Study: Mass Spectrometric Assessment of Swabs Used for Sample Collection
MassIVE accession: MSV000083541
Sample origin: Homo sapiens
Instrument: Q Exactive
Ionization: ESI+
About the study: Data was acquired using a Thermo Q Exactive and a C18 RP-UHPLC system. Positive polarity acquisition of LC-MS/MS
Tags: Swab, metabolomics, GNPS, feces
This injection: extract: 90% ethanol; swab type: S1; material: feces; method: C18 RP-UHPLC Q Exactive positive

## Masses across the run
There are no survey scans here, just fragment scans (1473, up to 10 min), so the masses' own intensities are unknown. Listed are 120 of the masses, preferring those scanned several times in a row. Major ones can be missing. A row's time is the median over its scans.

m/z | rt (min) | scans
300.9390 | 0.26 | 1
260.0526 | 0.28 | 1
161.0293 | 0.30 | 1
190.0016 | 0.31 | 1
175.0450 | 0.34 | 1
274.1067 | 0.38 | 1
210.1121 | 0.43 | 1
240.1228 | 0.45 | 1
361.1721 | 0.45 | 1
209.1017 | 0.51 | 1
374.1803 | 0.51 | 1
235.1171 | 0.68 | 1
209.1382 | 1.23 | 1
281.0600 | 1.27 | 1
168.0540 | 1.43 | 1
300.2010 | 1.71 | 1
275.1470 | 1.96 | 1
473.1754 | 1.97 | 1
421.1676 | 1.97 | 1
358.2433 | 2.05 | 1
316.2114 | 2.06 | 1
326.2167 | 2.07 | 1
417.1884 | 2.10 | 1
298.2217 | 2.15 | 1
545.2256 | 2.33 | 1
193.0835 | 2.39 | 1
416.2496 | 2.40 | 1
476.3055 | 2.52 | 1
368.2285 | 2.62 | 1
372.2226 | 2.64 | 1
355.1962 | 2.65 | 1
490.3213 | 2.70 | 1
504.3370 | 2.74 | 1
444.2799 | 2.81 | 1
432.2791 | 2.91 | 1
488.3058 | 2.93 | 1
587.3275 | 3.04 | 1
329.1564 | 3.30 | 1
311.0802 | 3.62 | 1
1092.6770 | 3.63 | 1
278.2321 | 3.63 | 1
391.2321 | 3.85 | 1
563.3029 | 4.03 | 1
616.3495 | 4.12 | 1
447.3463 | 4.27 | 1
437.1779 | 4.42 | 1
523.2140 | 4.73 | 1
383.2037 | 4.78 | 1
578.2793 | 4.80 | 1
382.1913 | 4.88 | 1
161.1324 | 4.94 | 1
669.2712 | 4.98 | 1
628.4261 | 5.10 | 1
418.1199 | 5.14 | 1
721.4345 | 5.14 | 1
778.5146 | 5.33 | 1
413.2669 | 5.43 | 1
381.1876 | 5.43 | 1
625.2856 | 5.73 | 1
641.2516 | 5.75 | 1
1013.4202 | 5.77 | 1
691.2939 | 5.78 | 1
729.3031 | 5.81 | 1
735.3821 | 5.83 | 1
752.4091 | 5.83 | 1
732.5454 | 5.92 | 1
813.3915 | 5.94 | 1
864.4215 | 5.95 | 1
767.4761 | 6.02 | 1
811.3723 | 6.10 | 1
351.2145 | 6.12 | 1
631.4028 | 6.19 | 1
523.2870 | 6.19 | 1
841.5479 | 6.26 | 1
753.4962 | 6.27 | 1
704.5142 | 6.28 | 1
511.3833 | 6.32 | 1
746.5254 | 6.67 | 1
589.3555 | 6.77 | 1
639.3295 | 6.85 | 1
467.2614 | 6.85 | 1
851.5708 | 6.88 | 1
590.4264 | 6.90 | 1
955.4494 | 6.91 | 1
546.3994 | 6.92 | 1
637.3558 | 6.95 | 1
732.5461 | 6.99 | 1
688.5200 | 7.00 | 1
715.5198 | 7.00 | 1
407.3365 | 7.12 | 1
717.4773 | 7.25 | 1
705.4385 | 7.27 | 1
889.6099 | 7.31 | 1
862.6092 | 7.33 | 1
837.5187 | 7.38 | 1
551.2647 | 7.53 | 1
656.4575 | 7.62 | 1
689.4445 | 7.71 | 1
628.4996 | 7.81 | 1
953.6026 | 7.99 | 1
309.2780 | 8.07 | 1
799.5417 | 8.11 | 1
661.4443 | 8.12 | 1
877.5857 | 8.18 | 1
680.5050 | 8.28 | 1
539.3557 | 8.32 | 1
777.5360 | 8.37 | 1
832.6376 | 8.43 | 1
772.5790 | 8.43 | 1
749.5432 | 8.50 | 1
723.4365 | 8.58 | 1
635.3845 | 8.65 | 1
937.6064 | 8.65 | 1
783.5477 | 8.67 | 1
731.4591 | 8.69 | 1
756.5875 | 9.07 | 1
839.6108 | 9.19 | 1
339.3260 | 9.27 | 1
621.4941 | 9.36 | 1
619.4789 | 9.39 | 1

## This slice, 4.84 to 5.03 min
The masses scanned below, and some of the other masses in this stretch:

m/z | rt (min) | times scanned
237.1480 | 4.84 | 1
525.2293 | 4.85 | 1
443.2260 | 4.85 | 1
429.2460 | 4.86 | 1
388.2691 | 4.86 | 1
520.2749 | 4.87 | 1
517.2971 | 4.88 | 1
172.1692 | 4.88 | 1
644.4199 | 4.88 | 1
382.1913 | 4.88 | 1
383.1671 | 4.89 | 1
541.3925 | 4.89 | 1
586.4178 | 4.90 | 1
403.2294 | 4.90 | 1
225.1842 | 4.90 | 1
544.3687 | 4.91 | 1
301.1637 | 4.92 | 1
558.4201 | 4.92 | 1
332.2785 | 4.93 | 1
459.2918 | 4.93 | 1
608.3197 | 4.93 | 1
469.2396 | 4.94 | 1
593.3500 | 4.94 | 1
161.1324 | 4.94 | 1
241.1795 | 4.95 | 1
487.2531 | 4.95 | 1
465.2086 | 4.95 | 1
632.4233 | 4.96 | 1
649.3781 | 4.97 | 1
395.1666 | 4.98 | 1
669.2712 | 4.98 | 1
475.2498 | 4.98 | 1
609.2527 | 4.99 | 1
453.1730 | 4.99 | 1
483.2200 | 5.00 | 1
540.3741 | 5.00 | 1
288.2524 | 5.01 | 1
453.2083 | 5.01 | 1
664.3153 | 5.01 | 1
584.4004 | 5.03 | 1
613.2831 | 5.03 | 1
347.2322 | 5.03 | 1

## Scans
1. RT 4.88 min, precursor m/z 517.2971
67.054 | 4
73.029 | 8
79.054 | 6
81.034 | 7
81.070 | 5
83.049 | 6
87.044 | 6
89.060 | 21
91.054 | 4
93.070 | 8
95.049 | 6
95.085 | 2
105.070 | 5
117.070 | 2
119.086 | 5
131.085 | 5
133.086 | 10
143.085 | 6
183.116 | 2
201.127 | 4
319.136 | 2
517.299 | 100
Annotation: C24H46NaO10+; most likely C24H46O10 as [M+Na]+. No structure assigned. This ion alone may not settle the call. Estimated probability 0.72.
Peak formulas, by exact mass: 517.299 C24H46NaO10+ (precursor) | 319.136 C12H24NaO8+ (C12H22O2 lost) | 201.127 C14H17O+ | 183.116 C14H15+ | 143.085 C11H11+ | 131.085 C10H11+ | 119.086 C9H11+ | 117.070 C9H9+ | 105.070 C8H9+ | 95.085 C7H11+ | 95.049 C6H7O+ | 93.070 C7H9+ | 91.054 C7H7+ | 89.060 C4H9O2+ | 87.044 C4H7O2+ | 83.049 C5H7O+ | 81.070 C6H9+ | 81.034 C5H5O+ | 79.054 C6H7+ | 73.029 C3H5O2+ | 67.054 C5H7+

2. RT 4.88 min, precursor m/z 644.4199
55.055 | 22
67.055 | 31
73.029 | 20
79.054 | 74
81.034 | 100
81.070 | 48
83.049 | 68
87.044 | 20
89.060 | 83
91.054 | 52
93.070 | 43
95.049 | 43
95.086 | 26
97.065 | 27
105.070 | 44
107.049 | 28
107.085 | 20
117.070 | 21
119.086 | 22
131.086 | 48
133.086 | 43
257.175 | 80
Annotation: Best ion formula, uncertain: C30H62NO13+. This ion alone may not settle the call. Estimated probability 0.50.
Peak formulas, by exact mass: 257.175 C14H25O4+ | 131.086 C10H11+ | 119.086 C9H11+ | 117.070 C9H9+ | 107.085 C8H11+ | 107.049 C7H7O+ | 105.070 C8H9+ | 97.065 C6H9O+ | 95.086 C7H11+ | 95.049 C6H7O+ | 93.070 C7H9+ | 91.054 C7H7+ | 89.060 C4H9O2+ | 87.044 C4H7O2+ | 83.049 C5H7O+ | 81.070 C6H9+ | 81.034 C5H5O+ | 79.054 C6H7+ | 73.029 C3H5O2+ | 67.055 C5H7+ | 55.055 C4H7+

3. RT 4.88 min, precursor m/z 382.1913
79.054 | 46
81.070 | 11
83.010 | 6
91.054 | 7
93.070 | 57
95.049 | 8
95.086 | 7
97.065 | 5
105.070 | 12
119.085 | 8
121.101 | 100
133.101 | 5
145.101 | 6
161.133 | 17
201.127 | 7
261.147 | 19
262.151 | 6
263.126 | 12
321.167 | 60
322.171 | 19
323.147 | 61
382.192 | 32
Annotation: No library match. No confident formula. By mass alone: 161.133 C12H17+, 145.101 C11H13+, 121.101 C9H13+, 119.085 C9H11+, 105.070 C8H9+, 97.065 C6H9O+, 95.086 C7H11+, 95.049 C6H7O+, 93.070 C7H9+, 91.054 C7H7+, 81.070 C6H9+, 79.054 C6H7+.

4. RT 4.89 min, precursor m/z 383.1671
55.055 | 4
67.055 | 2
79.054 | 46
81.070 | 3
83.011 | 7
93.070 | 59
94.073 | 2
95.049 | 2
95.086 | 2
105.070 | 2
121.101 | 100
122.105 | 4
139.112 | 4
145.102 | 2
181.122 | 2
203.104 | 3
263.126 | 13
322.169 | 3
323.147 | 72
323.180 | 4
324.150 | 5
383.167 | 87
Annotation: C17H28NaO8+; most likely C17H28O8 as [M+Na]+. No structure assigned. Estimated probability 0.96. Likely class: Carboxylic acids and derivatives.
Possible structures for C17H28O8 [M+Na]+ (probability): 4,6,8-triacetyloxynonan-2-yl acetate, CC(=O)OC(C)CC(CC(CC(C)OC(C)=O)OC(C)=O)OC(C)=O, p=6% | [(2R,3R,4R,5S)-3,4,5-triacetyloxynonan-2-yl] acetate, CCCCC(OC(C)=O)C(OC(C)=O)C(OC(C)=O)C(C)OC(C)=O, p=4% | none of these, p=90%
Peak formulas, by exact mass: 383.167 C17H28NaO8+ (precursor) | 323.147 C15H24NaO6+ (C2H4O2 lost) | 263.126 C13H20NaO4+ (C4H8O4 lost) | 121.101 C9H13+ | 93.070 C7H9+ | 83.011 C2H4NaO2+ | 79.054 C6H7+

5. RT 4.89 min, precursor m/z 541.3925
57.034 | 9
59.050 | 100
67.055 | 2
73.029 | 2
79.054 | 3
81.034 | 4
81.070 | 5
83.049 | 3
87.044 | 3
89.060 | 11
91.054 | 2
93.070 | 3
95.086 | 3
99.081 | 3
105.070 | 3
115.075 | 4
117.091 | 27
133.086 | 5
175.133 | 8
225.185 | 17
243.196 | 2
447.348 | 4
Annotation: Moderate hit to PPG (9), C(C)(COC(C)CO)OCC(C)OCC(C)OCC(C)OCC(C)OCC(C)OCC(C)OCC(C)O; C27H56O10 as [M+H]+. The formula is firmer than the structure.
Peak formulas, by exact mass: 175.133 C9H19O3+ | 117.091 C6H13O2+ | 115.075 C6H11O2+ | 99.081 C6H11O+ | 59.050 C3H7O+ | 57.034 C3H5O+

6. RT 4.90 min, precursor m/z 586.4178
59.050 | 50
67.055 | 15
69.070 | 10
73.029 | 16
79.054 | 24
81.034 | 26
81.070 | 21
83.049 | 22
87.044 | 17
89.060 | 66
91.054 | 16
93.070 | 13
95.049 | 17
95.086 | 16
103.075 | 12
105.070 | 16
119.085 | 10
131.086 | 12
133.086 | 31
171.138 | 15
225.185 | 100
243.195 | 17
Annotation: C28H60NO11+; most likely C28H56O11 as [M+NH4]+. No structure assigned. Estimated probability 0.88.
Peak formulas, by exact mass: 243.195 C14H27O3+ | 225.185 C14H25O2+ | 171.138 C10H19O2+ | 131.086 C10H11+ | 119.085 C9H11+ | 105.070 C8H9+ | 103.075 C5H11O2+ | 95.086 C7H11+ | 95.049 C6H7O+ | 93.070 C7H9+ | 91.054 C7H7+ | 89.060 C4H9O2+ | 87.044 C4H7O2+ | 83.049 C5H7O+ | 81.070 C6H9+ | 81.034 C5H5O+ | 79.054 C6H7+ | 73.029 C3H5O2+ | 69.070 C5H9+ | 67.055 C5H7+ | 59.050 C3H7O+

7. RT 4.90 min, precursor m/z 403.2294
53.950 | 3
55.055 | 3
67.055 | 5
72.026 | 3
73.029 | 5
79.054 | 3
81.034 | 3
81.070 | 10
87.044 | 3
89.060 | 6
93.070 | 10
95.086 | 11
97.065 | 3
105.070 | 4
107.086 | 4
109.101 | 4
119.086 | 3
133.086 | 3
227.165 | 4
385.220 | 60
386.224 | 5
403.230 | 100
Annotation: Best ion formula, uncertain: C18H36NaO8+. Estimated probability 0.67.
Peak formulas, by exact mass: 403.230 C18H36NaO8+ (precursor) | 385.220 C18H34NaO7+ (H2O lost) | 227.165 C13H23O3+ | 119.086 C9H11+ | 109.101 C8H13+ | 107.086 C8H11+ | 105.070 C8H9+ | 97.065 C6H9O+ | 95.086 C7H11+ | 93.070 C7H9+ | 89.060 C4H9O2+ | 87.044 C4H7O2+ | 81.070 C6H9+ | 81.034 C5H5O+ | 79.054 C6H7+ | 73.029 C3H5O2+ | 67.055 C5H7+ | 55.055 C4H7+

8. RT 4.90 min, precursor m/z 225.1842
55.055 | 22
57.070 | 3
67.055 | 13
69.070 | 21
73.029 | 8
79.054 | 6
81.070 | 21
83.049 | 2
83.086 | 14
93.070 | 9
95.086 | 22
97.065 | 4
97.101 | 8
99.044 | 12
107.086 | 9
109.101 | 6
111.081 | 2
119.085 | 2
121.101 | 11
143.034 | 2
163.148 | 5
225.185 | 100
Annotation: Composition C14H25O2+; not identified further. Estimated probability 1.00.
Peak formulas, by exact mass: 225.185 C14H25O2+ (precursor) | 163.148 C12H19+ (C2H6O2 lost) | 121.101 C9H13+ (C5H12O2 lost) | 119.085 C9H11+ | 111.081 C7H11O+ (C7H14O lost) | 109.101 C8H13+ (C6H12O2 lost) | 107.086 C8H11+ (C6H14O2 lost) | 99.044 C5H7O2+ (C9H18 lost) | 97.101 C7H13+ (C7H12O2 lost) | 97.065 C6H9O+ (C8H16O lost) | 95.086 C7H11+ (C7H14O2 lost) | 93.070 C7H9+ (C7H16O2 lost) | 83.086 C6H11+ (C8H14O2 lost) | 83.049 C5H7O+ (C9H18O lost) | 81.070 C6H9+ (C8H16O2 lost) | 79.054 C6H7+ (C8H18O2 lost) | 73.029 C3H5O2+ (C11H20 lost) | 69.070 C5H9+ (C9H16O2 lost) | 67.055 C5H7+ (C9H18O2 lost) | 57.070 C4H9+ (C10H16O2 lost) | 55.055 C4H7+ (C10H18O2 lost)

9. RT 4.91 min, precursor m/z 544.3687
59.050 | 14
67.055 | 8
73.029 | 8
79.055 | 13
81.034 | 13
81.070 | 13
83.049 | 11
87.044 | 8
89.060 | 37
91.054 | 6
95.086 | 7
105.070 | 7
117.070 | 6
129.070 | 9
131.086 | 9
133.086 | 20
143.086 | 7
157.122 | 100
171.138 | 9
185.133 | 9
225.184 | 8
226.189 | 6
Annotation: [M+NH4]+ of C25H50O11; a weak lead is CCCCCCC(=O)OCCOCCOCCOCCOCCOCCOCCOCCOCCO or something close to it. Estimated probability 0.51.
Possible structures for C25H50O11 [M+NH4]+ (probability): CCCCCCC(=O)OCCOCCOCCOCCOCCOCCOCCOCCOCCO, p=40% | none of these, p=60%
Peak formulas, by exact mass: 225.184 C14H25O2+ | 185.133 C14H17+ | 171.138 C10H19O2+ | 157.122 C9H17O2+ | 143.086 C11H11+ | 131.086 C10H11+ | 129.070 C10H9+ | 117.070 C9H9+ | 105.070 C8H9+ | 95.086 C7H11+ | 91.054 C7H7+ | 89.060 C4H9O2+ | 87.044 C4H7O2+ | 83.049 C5H7O+ | 81.070 C6H9+ | 81.034 C5H5O+ | 79.055 C6H7+ | 73.029 C3H5O2+ | 67.055 C5H7+ | 59.050 C3H7O+

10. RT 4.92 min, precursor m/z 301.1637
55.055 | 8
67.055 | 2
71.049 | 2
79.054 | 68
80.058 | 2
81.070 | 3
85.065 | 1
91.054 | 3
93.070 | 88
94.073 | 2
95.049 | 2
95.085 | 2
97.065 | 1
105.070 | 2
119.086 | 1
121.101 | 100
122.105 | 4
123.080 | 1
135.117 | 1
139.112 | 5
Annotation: C15H25O6+; most likely C15H24O6 as [M+H]+. No structure assigned. Estimated probability 0.90.
Peak formulas, by exact mass: 139.112 C9H15O+ (C6H10O5 lost) | 121.101 C9H13+ (C6H12O6 lost) | 93.070 C7H9+ | 79.054 C6H7+ | 55.055 C4H7+

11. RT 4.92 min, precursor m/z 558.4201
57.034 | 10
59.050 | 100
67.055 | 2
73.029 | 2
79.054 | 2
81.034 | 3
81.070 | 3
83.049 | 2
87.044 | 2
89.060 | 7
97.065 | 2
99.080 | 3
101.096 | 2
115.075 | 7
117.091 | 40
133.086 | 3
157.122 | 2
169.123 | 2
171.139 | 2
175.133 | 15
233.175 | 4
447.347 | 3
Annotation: Elutes with scan 5, and together they fit one molecule, C27H56O10, as [M+H]+ there and [M+NH4]+ here. C27H56O10, seen as [M+NH4]+; assigned to PPG (9), CC(O)COC(C)COC(C)COC(C)COC(C)COC(C)COC(C)COC(C)COC(C)CO. Estimated probability 0.95. Likely class: Organooxygen compounds.
Possible structures for C27H56O10 [M+NH4]+ (probability): PPG (9), CC(O)COC(C)COC(C)COC(C)COC(C)COC(C)COC(C)COC(C)COC(C)CO, p=95% | none of these, p=5%
Peak formulas, by exact mass: 233.175 C12H25O4+ | 175.133 C9H19O3+ | 117.091 C6H13O2+ | 115.075 C6H11O2+ | 89.060 C4H9O2+ (piece *COC(C)CO) | 59.050 C3H7O+ | 57.034 C3H5O+

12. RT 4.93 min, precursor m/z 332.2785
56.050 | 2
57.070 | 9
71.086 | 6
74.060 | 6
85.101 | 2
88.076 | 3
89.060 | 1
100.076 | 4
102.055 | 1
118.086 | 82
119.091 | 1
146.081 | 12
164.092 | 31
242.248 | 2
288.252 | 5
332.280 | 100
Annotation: Composition C18H38NO4+; not identified further. Estimated probability 0.99.
Peak formulas, by exact mass: 332.280 C18H38NO4+ (precursor) | 288.252 C16H34NO3+ (C2H4O lost) | 164.092 C6H14NO4+ (C12H24 lost) | 146.081 C6H12NO3+ (C12H26O lost) | 118.086 C5H12NO2+ | 100.076 C5H10NO+ | 74.060 C3H8NO+ | 71.086 C5H11+ | 57.070 C4H9+

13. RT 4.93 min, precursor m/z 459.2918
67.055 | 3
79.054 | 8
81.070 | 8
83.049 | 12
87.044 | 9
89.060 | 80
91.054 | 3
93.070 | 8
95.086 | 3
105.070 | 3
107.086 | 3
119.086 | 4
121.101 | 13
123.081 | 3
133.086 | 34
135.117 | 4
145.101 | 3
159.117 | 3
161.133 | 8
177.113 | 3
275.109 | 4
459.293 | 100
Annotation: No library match. No confident formula. By mass alone: 161.133 C12H17+, 121.101 C9H13+, 93.070 C7H9+, 89.060 C4H9O2+, 87.044 C4H7O2+, 83.049 C5H7O+, 81.070 C6H9+, 79.054 C6H7+.

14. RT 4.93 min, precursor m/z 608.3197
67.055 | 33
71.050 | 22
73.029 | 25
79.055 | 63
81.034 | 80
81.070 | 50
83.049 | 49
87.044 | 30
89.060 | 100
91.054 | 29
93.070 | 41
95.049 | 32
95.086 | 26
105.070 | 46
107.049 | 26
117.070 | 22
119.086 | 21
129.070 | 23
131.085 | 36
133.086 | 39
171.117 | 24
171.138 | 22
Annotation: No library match. Tentative formulas, best first: C28H51NO11P+ 0.40; C35H46NO8+ 0.10. By mass alone: 171.117 C13H15+, 131.085 C10H11+, 129.070 C10H9+, 119.086 C9H11+, 117.070 C9H9+, 107.049 C7H7O+, 105.070 C8H9+, 95.086 C7H11+, 95.049 C6H7O+, 93.070 C7H9+, 91.054 C7H7+, 89.060 C4H9O2+, 87.044 C4H7O2+, 83.049 C5H7O+, 81.070 C6H9+, 81.034 C5H5O+, 79.055 C6H7+, 73.029 C3H5O2+, 71.050 C4H7O+, 67.055 C5H7+.

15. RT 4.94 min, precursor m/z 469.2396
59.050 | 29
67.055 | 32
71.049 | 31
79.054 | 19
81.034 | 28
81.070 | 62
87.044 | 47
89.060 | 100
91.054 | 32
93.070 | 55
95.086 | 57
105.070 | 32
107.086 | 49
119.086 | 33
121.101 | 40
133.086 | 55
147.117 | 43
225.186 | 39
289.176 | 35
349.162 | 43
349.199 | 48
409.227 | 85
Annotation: Best ion formula, uncertain: C22H38NaO9+. The call may need more than this one scan. Estimated probability 0.58.
Peak formulas, by exact mass: 349.199 C18H30NaO5+ (C4H8O4 lost) | 349.162 C17H26NaO6+ (C5H12O3 lost) | 225.186 C14H25O2+ | 147.117 C11H15+ | 121.101 C9H13+ | 119.086 C9H11+ | 107.086 C8H11+ | 105.070 C8H9+ | 95.086 C7H11+ | 93.070 C7H9+ | 91.054 C7H7+ | 89.060 C4H9O2+ | 87.044 C4H7O2+ | 81.070 C6H9+ | 81.034 C5H5O+ | 79.054 C6H7+ | 71.049 C4H7O+ | 67.055 C5H7+ | 59.050 C3H7O+

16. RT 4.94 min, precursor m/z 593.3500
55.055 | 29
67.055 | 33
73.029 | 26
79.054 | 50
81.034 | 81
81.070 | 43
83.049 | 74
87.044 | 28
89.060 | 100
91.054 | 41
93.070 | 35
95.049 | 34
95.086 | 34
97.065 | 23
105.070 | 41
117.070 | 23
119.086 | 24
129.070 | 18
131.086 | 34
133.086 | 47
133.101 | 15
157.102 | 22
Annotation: C27H54NaO12+; most likely C27H54O12 as [M+Na]+. No structure assigned. This ion alone may not settle the call. Estimated probability 0.78.
Peak formulas, by exact mass: 157.102 C12H13+ | 131.086 C10H11+ | 129.070 C10H9+ | 119.086 C9H11+ | 117.070 C9H9+ | 105.070 C8H9+ | 97.065 C6H9O+ | 95.086 C7H11+ | 95.049 C6H7O+ | 93.070 C7H9+ | 91.054 C7H7+ | 89.060 C4H9O2+ | 87.044 C4H7O2+ | 83.049 C5H7O+ | 81.070 C6H9+ | 81.034 C5H5O+ | 79.054 C6H7+ | 73.029 C3H5O2+ | 67.055 C5H7+ | 55.055 C4H7+

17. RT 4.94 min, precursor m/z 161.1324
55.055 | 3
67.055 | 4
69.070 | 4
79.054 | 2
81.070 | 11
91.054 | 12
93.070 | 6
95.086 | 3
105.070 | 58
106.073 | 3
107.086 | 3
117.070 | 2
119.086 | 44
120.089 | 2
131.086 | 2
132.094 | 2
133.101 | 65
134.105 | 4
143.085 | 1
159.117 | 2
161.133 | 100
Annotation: Composition C12H17+; not identified further. Possibly formed in the source. Estimated probability 0.99.
Peak formulas, by exact mass: 161.133 C12H17+ (precursor) | 119.086 C9H11+ (C3H6 lost) | 105.070 C8H9+ (C4H8 lost) | 95.086 C7H11+ (C5H6 lost) | 93.070 C7H9+ (C5H8 lost) | 91.054 C7H7+ (C5H10 lost) | 81.070 C6H9+ (C6H8 lost) | 69.070 C5H9+ (C7H8 lost) | 67.055 C5H7+ (C7H10 lost) | 55.055 C4H7+ (C8H10 lost)

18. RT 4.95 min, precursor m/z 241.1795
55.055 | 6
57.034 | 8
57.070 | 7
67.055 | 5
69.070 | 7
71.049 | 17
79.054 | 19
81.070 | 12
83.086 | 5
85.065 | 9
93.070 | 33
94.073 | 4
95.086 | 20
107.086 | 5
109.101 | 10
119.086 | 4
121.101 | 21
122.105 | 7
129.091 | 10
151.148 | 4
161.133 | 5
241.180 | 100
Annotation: Composition C14H25O3+; not identified further. Estimated probability 0.99.
Peak formulas, by exact mass: 241.180 C14H25O3+ (precursor) | 161.133 C12H17+ | 151.148 C11H19+ (C3H6O3 lost) | 129.091 C7H13O2+ (C7H12O lost) | 121.101 C9H13+ (C5H12O3 lost) | 119.086 C9H11+ | 109.101 C8H13+ (C6H12O3 lost) | 107.086 C8H11+ (C6H14O3 lost) | 95.086 C7H11+ (C7H14O3 lost) | 93.070 C7H9+ (C7H16O3 lost) | 85.065 C5H9O+ (C9H16O2 lost) | 83.086 C6H11+ (C8H14O3 lost) | 81.070 C6H9+ (C8H16O3 lost) | 79.054 C6H7+ (C8H18O3 lost) | 71.049 C4H7O+ (C10H18O2 lost) | 69.070 C5H9+ (C9H16O3 lost) | 67.055 C5H7+ (C9H18O3 lost) | 57.070 C4H9+ (C10H16O3 lost) | 57.034 C3H5O+ (C11H20O2 lost) | 55.055 C4H7+ (C10H18O3 lost)

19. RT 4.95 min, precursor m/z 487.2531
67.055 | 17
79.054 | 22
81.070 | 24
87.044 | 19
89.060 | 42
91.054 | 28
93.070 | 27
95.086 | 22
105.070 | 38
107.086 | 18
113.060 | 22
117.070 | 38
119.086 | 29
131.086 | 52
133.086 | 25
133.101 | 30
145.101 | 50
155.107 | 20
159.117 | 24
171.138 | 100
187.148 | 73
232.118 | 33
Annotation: Best ion formula, uncertain: C24H39O10+. This ion alone may not settle the call. Estimated probability 0.58.
Peak formulas, by exact mass: 187.148 C14H19+ | 171.138 C10H19O2+ | 159.117 C12H15+ | 155.107 C9H15O2+ | 145.101 C11H13+ | 131.086 C10H11+ | 119.086 C9H11+ | 117.070 C9H9+ | 113.060 C6H9O2+ | 107.086 C8H11+ | 105.070 C8H9+ | 95.086 C7H11+ | 93.070 C7H9+ | 91.054 C7H7+ | 89.060 C4H9O2+ | 87.044 C4H7O2+ | 81.070 C6H9+ | 79.054 C6H7+ | 67.055 C5H7+

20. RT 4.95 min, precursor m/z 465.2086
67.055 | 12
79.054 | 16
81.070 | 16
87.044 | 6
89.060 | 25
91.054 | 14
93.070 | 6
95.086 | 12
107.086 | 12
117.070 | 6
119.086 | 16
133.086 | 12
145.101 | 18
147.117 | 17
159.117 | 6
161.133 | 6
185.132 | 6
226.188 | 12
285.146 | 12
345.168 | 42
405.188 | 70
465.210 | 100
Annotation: C22H34NaO9+; most likely C22H34O9 as [M+Na]+. No structure assigned. Estimated probability 0.94.
Peak formulas, by exact mass: 465.210 C22H34NaO9+ (precursor) | 405.188 C20H30NaO7+ (C2H4O2 lost) | 345.168 C18H26NaO5+ (C4H8O4 lost) | 285.146 C16H22NaO3+ (C6H12O6 lost) | 185.132 C14H17+ | 161.133 C12H17+ | 159.117 C12H15+ | 147.117 C11H15+ | 145.101 C11H13+ | 119.086 C9H11+ | 117.070 C9H9+ | 107.086 C8H11+ | 95.086 C7H11+ | 93.070 C7H9+ | 91.054 C7H7+ | 89.060 C4H9O2+ | 87.044 C4H7O2+ | 81.070 C6H9+ | 79.054 C6H7+ | 67.055 C5H7+

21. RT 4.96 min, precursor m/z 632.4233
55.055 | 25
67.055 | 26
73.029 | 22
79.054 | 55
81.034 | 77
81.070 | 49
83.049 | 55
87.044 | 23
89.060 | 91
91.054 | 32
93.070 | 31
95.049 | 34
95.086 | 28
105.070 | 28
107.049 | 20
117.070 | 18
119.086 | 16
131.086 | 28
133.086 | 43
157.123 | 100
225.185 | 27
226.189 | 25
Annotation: [M+NH4]+ of C29H58O13; a weak lead is CCCCCCC(=O)OCCOCCOCCOCCOCCOCCOCCOCCOCCOCCOCCO or something close to it. Estimated probability 0.51.
Possible structures for C29H58O13 [M+NH4]+ (probability): CCCCCCC(=O)OCCOCCOCCOCCOCCOCCOCCOCCOCCOCCOCCO, p=36% | none of these, p=64%
Peak formulas, by exact mass: 225.185 C14H25O2+ | 157.123 C9H17O2+ | 131.086 C10H11+ | 119.086 C9H11+ | 117.070 C9H9+ | 107.049 C7H7O+ | 105.070 C8H9+ | 95.086 C7H11+ | 95.049 C6H7O+ | 93.070 C7H9+ | 91.054 C7H7+ | 89.060 C4H9O2+ | 87.044 C4H7O2+ | 83.049 C5H7O+ | 81.070 C6H9+ | 81.034 C5H5O+ | 79.054 C6H7+ | 73.029 C3H5O2+ | 67.055 C5H7+ | 55.055 C4H7+

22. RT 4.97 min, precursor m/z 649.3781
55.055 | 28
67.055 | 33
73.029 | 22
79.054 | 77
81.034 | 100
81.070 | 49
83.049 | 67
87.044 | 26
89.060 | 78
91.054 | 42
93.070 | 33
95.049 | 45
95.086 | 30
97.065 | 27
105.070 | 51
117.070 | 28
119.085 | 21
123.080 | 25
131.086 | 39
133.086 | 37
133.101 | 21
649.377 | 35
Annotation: [M+Na]+ of C30H58O13; best candidate, uncertain: CCCCCCCCCC(=O)OCCOCCOCCOCCOCCOCCOCCOCCOCCOCC(=O)O. This scan alone may not settle the call. Estimated probability 0.60.
Possible structures for C30H58O13 [M+Na]+ (probability): CCCCCCCCCC(=O)OCCOCCOCCOCCOCCOCCOCCOCCOCCOCC(=O)O, p=60% | none of these, p=40%
Peak formulas, by exact mass: 649.377 C30H58NaO13+ (precursor) | 131.086 C10H11+ | 123.080 C8H11O+ | 119.085 C9H11+ | 117.070 C9H9+ | 105.070 C8H9+ | 97.065 C6H9O+ | 95.086 C7H11+ | 95.049 C6H7O+ | 93.070 C7H9+ | 91.054 C7H7+ | 89.060 C4H9O2+ | 87.044 C4H7O2+ | 83.049 C5H7O+ | 81.070 C6H9+ | 81.034 C5H5O+ | 79.054 C6H7+ | 73.029 C3H5O2+ | 67.055 C5H7+ | 55.055 C4H7+

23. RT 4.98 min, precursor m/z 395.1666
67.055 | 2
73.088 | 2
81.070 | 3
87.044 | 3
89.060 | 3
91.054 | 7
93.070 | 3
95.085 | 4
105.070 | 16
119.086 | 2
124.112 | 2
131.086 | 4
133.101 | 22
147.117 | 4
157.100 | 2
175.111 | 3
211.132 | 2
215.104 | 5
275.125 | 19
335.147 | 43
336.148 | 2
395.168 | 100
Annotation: C18H28NaO8+; most likely C18H28O8 as [M+Na]+. No structure assigned. Estimated probability 0.96. Likely class: Carboxylic acids and derivatives.
Possible structures for C18H28O8 [M+Na]+ (probability): [2,4,5-tris(acetyloxymethyl)cyclohexyl]methyl acetate, CC(=O)OCC1CC(COC(C)=O)C(COC(C)=O)CC1COC(C)=O, p=19% | CC(=O)OC(C)CC(CC(CC1CCCC(=O)O1)OC(C)=O)OC(C)=O (in silico), p=3% | none of these, p=78%
Peak formulas, by exact mass: 395.168 C18H28NaO8+ (precursor) | 335.147 C16H24NaO6+ (C2H4O2 lost) | 275.125 C14H20NaO4+ (C4H8O4 lost) | 215.104 C12H16NaO2+ (C6H12O6 lost) | 175.111 C12H15O+ | 147.117 C11H15+ | 131.086 C10H11+ | 119.086 C9H11+ | 105.070 C8H9+ | 95.085 C7H11+ | 93.070 C7H9+ | 91.054 C7H7+ | 89.060 C4H9O2+ | 87.044 C4H7O2+ | 81.070 C6H9+ | 67.055 C5H7+

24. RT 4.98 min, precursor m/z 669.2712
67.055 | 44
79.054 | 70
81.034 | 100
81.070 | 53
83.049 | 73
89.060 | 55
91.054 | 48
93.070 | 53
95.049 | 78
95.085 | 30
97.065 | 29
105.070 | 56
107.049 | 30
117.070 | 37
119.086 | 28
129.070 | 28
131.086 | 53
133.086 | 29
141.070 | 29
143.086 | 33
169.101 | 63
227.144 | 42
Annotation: C30H46NaO15+; most likely C30H46O15 as [M+Na]+. No structure assigned. This ion alone may not settle the call. Estimated probability 0.83.
Peak formulas, by exact mass: 227.144 C16H19O+ | 169.101 C13H13+ | 143.086 C11H11+ | 141.070 C11H9+ | 131.086 C10H11+ | 129.070 C10H9+ | 119.086 C9H11+ | 117.070 C9H9+ | 107.049 C7H7O+ | 105.070 C8H9+ | 97.065 C6H9O+ | 95.085 C7H11+ | 95.049 C6H7O+ | 93.070 C7H9+ | 91.054 C7H7+ | 89.060 C4H9O2+ | 83.049 C5H7O+ | 81.070 C6H9+ | 81.034 C5H5O+ | 79.054 C6H7+ | 67.055 C5H7+

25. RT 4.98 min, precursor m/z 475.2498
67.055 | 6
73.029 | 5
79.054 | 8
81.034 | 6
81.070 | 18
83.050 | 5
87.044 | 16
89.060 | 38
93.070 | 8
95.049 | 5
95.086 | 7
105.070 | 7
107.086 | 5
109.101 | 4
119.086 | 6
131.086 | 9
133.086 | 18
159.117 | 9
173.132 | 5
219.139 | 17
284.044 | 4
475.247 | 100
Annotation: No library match. No confident formula. By mass alone: 173.132 C13H17+, 159.117 C12H15+, 131.086 C10H11+, 119.086 C9H11+, 109.101 C8H13+, 107.086 C8H11+, 105.070 C8H9+, 95.086 C7H11+, 95.049 C6H7O+, 93.070 C7H9+, 89.060 C4H9O2+, 87.044 C4H7O2+, 83.050 C5H7O+, 81.070 C6H9+, 81.034 C5H5O+, 79.054 C6H7+, 73.029 C3H5O2+, 67.055 C5H7+.

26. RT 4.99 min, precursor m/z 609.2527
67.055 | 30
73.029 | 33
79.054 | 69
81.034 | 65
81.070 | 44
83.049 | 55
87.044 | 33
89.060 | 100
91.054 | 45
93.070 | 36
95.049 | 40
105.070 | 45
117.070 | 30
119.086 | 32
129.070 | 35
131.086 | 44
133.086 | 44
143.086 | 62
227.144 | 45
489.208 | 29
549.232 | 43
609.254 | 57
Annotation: C28H42NaO13+; most likely C28H42O13 as [M+Na]+. No structure assigned. Estimated probability 0.78.
Peak formulas, by exact mass: 609.254 C28H42NaO13+ (precursor) | 549.232 C26H38NaO11+ (C2H4O2 lost) | 489.208 C24H34NaO9+ (C4H8O4 lost) | 227.144 C16H19O+ | 143.086 C11H11+ | 131.086 C10H11+ | 129.070 C10H9+ | 119.086 C9H11+ | 117.070 C9H9+ | 105.070 C8H9+ | 95.049 C6H7O+ | 93.070 C7H9+ | 91.054 C7H7+ | 89.060 C4H9O2+ | 87.044 C4H7O2+ | 83.049 C5H7O+ | 81.070 C6H9+ | 81.034 C5H5O+ | 79.054 C6H7+ | 73.029 C3H5O2+ | 67.055 C5H7+

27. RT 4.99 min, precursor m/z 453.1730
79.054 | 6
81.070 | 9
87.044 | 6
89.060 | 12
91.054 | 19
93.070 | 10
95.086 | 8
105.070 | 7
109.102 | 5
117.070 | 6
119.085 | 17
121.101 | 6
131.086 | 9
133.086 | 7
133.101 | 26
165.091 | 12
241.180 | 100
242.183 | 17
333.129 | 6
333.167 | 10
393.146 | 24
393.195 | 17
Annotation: C20H30NaO10+; most likely C20H30O10 as [M+Na]+. No structure assigned. This scan alone may not settle the call. Estimated probability 0.76.
Possible structures for C20H30O10 [M+Na]+ (probability): CC(=O)OC(C)CC(CC(CC1CC(OC(C)=O)CC(=O)O1)OC(C)=O)OC(C)=O, p=16% | CC(=O)OCC1C(COC(C)=O)C(COC(C)=O)C(COC(C)=O)C1COC(C)=O, p=3% | none of these, p=81%
Peak formulas, by exact mass: 333.167 C17H26NaO5+ (C3H4O5 lost) | 241.180 C14H25O3+ | 165.091 C10H13O2+ | 131.086 C10H11+ | 121.101 C9H13+ | 119.085 C9H11+ | 117.070 C9H9+ | 109.102 C8H13+ | 105.070 C8H9+ | 95.086 C7H11+ | 93.070 C7H9+ | 91.054 C7H7+ | 89.060 C4H9O2+ | 87.044 C4H7O2+ | 81.070 C6H9+ | 79.054 C6H7+

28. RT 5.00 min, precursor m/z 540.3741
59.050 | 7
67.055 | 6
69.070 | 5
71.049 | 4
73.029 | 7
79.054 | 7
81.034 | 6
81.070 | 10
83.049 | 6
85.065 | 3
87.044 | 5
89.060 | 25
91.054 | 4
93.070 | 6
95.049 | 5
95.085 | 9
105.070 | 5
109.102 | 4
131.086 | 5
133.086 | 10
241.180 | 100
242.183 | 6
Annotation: C26H54NO10+; most likely C26H50O10 as [M+NH4]+. No structure assigned. Estimated probability 0.95.
Peak formulas, by exact mass: 241.180 C14H25O3+ | 131.086 C10H11+ | 105.070 C8H9+ | 95.085 C7H11+ | 95.049 C6H7O+ | 93.070 C7H9+ | 89.060 C4H9O2+ | 87.044 C4H7O2+ | 83.049 C5H7O+ | 81.070 C6H9+ | 81.034 C5H5O+ | 79.054 C6H7+ | 73.029 C3H5O2+ | 69.070 C5H9+ | 67.055 C5H7+ | 59.050 C3H7O+

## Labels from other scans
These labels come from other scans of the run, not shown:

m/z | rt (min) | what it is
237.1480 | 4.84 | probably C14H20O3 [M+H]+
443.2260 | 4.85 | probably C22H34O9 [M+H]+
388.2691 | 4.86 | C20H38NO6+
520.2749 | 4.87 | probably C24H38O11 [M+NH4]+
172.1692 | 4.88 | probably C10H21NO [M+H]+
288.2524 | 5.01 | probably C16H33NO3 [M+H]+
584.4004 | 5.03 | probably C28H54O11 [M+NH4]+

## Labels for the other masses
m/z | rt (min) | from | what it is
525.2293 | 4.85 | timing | probably [M+Na]+ of the molecule that gives 520.2749 (C24H38O11)
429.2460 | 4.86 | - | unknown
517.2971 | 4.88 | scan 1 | probably C24H46O10 [M+Na]+
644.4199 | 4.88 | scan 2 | tentatively C30H62NO13+
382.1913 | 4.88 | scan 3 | unknown
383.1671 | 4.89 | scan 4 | probably C17H28O8 [M+Na]+
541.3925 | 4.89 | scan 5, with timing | probably [M+H]+ of the molecule that gives 558.4201 (PPG (9)), usually a lab contaminant
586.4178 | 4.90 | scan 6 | probably C28H56O11 [M+NH4]+
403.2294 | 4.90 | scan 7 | tentatively C18H36NaO8+
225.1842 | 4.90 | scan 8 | C14H25O2+
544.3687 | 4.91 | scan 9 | tentatively CCCCCCC(=O)OCCOCCOCCOCCOCCOCCOCCOCCOCCO or an isomer, C25H50O11 [M+NH4]+, usually a lab contaminant
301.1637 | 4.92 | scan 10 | probably C15H24O6 [M+H]+
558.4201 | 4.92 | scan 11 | PPG (9), C27H56O10 [M+NH4]+, usually a lab contaminant
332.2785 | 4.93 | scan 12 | C18H38NO4+
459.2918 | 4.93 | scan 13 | unknown
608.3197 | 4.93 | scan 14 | unknown
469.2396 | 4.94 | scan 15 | tentatively C22H38NaO9+
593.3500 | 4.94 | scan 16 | probably C27H54O12 [M+Na]+
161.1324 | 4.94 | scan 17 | C12H17+
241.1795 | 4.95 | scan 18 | C14H25O3+
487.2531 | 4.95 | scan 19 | tentatively C24H39O10+
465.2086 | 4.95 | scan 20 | probably C22H34O9 [M+Na]+
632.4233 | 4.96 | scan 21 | tentatively CCCCCCC(=O)OCCOCCOCCOCCOCCOCCOCCOCCOCCOCCOCCO or an isomer, C29H58O13 [M+NH4]+, usually a lab contaminant
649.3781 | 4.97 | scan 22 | tentatively CCCCCCCCCC(=O)OCCOCCOCCOCCOCCOCCOCCOCCOCCOCC(=O)O, C30H58O13 [M+Na]+, usually a lab contaminant
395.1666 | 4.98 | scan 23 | probably C18H28O8 [M+Na]+
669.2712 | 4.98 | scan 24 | probably C30H46O15 [M+Na]+
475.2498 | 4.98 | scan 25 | unknown
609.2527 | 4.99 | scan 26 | probably C28H42O13 [M+Na]+
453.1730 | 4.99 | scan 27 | probably C20H30O10 [M+Na]+
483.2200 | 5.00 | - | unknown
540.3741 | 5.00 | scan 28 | probably C26H50O10 [M+NH4]+
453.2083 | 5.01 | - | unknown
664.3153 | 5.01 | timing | probably [M+NH4]+ of the molecule that gives 669.2712 (C30H46O15)
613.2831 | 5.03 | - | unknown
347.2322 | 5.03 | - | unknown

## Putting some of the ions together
- At 4.87 min, 2 masses probably come from one molecule, C24H38O11: 520.2749 [M+NH4]+ and 525.2293 [M+Na]+.
- At 4.92 min, 2 masses probably come from one molecule, PPG (9) (C27H56O10), usually a lab contaminant: 558.4201 [M+NH4]+ and 541.3925 [M+H]+.
- At 4.98 min, 2 masses probably come from one molecule, C30H46O15: 669.2712 [M+Na]+ and 664.3153 [M+NH4]+.